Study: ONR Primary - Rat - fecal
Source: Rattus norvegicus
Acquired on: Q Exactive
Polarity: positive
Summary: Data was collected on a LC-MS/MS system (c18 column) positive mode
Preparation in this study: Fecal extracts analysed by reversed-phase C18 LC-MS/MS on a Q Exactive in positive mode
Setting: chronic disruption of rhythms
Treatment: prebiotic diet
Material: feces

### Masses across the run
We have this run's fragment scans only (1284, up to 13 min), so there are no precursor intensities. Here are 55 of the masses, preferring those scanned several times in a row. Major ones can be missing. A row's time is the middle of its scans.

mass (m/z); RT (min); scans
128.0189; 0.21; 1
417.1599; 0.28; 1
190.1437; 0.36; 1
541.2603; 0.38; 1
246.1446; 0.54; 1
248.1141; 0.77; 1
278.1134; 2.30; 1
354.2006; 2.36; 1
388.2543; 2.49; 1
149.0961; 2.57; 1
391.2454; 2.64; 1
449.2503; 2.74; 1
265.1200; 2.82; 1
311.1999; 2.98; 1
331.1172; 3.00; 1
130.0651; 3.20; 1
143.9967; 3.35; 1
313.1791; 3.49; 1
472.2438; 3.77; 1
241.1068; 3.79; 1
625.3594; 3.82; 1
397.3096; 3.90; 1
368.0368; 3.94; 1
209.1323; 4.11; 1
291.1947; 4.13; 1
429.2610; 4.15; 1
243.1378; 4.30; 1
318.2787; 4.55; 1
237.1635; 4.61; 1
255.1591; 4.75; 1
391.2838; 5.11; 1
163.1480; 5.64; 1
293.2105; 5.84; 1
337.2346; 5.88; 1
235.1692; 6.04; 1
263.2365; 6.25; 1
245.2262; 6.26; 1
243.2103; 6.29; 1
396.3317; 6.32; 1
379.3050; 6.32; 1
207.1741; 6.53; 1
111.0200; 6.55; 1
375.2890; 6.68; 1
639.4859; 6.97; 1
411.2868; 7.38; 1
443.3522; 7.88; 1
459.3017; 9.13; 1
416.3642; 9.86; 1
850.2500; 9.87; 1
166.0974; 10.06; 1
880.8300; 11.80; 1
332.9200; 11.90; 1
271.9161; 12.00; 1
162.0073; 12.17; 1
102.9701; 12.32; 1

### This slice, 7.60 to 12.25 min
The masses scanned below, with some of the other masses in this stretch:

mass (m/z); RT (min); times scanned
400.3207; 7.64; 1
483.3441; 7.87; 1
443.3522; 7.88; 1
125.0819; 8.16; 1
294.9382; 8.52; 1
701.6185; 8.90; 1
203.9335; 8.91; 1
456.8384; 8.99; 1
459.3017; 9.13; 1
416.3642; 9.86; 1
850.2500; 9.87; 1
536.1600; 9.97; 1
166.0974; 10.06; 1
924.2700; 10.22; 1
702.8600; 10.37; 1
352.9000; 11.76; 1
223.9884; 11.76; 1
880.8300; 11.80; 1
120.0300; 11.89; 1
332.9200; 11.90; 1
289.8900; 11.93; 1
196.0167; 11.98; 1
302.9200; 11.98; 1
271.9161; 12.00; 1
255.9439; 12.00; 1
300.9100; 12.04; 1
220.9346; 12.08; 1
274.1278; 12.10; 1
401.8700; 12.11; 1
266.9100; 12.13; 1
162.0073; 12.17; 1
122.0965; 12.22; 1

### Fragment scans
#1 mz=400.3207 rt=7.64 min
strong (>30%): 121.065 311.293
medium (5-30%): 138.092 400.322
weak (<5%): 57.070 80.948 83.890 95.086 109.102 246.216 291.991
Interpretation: Probably FA 18:2 amide of tyramine, C26H41NO2, as [M+H]+. Estimated probability 0.71.
Annotated peaks:
- 400.322 C26H42NO2+ precursor
- 138.092 C8H12NO+
- 121.065 C8H9O+
- 109.102 C8H13+
- 95.086 C7H11+

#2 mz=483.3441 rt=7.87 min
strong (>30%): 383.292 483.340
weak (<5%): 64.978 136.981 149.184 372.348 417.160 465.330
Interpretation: Ranked ion formulas (unconfirmed): C24H52O7P+, score 0.64. The first would be C24H51O7P as [M+H]+. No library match.

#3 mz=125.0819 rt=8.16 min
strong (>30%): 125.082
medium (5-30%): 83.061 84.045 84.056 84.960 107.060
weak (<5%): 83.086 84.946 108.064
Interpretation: Ion formula probably C5H9N4+.

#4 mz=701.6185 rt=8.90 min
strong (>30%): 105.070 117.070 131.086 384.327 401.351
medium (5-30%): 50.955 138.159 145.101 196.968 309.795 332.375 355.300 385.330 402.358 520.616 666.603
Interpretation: [M+H]+ of C44H80N2O4; a weak lead is CCCCCCC(O)CCCCCCCCCCC(=O)NCc1cccc(CNC(=O)CCCCCCCCCCC(O)CCCCCC)c1 or something close to it. Estimated probability 0.51.
Annotated peaks:
- 402.358 C23H48NO4+
- 401.351 C26H45N2O+
- 384.327 C26H42NO+
- 355.300 C25H39O+
- 145.101 C11H13+
- 131.086 C10H11+
- 117.070 C9H9+
- 105.070 C8H9+

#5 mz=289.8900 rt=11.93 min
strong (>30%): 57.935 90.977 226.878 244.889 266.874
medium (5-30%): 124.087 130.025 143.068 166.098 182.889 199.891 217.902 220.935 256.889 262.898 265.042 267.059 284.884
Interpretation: Reads as inorganic or metal-containing ion. Estimated probability 0.80.

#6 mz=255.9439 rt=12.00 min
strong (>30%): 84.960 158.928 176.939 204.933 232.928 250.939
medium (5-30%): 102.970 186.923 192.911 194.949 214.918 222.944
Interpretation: Reads as inorganic or metal-containing ion. Estimated probability 0.80.

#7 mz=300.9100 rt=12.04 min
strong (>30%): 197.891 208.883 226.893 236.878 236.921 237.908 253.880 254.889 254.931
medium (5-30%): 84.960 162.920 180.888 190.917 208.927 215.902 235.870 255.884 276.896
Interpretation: Reads as inorganic or metal-containing ion. Estimated probability 0.80.

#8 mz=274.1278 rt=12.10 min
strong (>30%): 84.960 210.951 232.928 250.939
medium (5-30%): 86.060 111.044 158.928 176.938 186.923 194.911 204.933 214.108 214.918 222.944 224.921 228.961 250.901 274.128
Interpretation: Precursor loses C2H4O2 to 214.108. Fragments with one fitting formula: 111.044 C6H7O2+, 86.060 C4H8NO+. No confident formula. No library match.

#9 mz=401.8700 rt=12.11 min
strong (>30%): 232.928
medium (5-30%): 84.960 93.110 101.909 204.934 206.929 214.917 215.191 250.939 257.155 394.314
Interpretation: Reads as inorganic or metal-containing ion. Estimated probability 0.80.

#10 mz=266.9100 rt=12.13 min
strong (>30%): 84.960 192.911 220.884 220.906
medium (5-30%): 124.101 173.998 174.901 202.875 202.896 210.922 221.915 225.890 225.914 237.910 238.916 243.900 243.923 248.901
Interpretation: Precursor loses H2O to 248.901, CO to 238.916. No confident formula. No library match.

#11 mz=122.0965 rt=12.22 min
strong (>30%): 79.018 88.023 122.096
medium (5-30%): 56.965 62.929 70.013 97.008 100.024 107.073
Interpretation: Composition C8H12N+; not identified further. This scan alone may not settle the call.

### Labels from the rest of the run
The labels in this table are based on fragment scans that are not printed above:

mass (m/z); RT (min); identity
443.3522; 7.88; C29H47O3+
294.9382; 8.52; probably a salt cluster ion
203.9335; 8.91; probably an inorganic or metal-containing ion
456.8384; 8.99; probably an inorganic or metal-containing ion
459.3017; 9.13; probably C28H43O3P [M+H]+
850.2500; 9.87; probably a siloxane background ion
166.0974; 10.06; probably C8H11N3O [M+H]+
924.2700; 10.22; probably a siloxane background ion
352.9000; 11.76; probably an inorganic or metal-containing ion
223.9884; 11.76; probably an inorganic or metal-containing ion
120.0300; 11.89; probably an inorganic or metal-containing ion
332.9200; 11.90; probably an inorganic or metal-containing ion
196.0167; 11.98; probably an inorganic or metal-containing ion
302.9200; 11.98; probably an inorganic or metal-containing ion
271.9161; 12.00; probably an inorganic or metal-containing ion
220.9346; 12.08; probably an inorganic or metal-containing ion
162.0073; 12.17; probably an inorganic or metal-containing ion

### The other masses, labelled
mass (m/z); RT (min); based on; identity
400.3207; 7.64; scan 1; likely FA 18:2 amide of tyramine, C26H41NO2 [M+H]+
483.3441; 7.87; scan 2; unlabelled
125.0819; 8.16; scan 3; tentatively C5H9N4+
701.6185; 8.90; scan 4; tentatively CCCCCCC(O)CCCCCCCCCCC(=O)NCc1cccc(CNC(=O)CCCCCCCCCCC(O)CCCCCC)c1 or an isomer, C44H80N2O4 [M+H]+, usually a lab contaminant
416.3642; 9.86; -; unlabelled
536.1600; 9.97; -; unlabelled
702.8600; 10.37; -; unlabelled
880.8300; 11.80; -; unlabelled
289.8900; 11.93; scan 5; probably an inorganic or metal-containing ion
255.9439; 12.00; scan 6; probably an inorganic or metal-containing ion
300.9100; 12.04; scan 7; probably an inorganic or metal-containing ion
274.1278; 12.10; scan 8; unlabelled
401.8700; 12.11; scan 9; probably an inorganic or metal-containing ion
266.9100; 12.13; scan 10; unlabelled
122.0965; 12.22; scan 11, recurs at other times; probably C8H12N+ (perhaps background, or a peak's tail)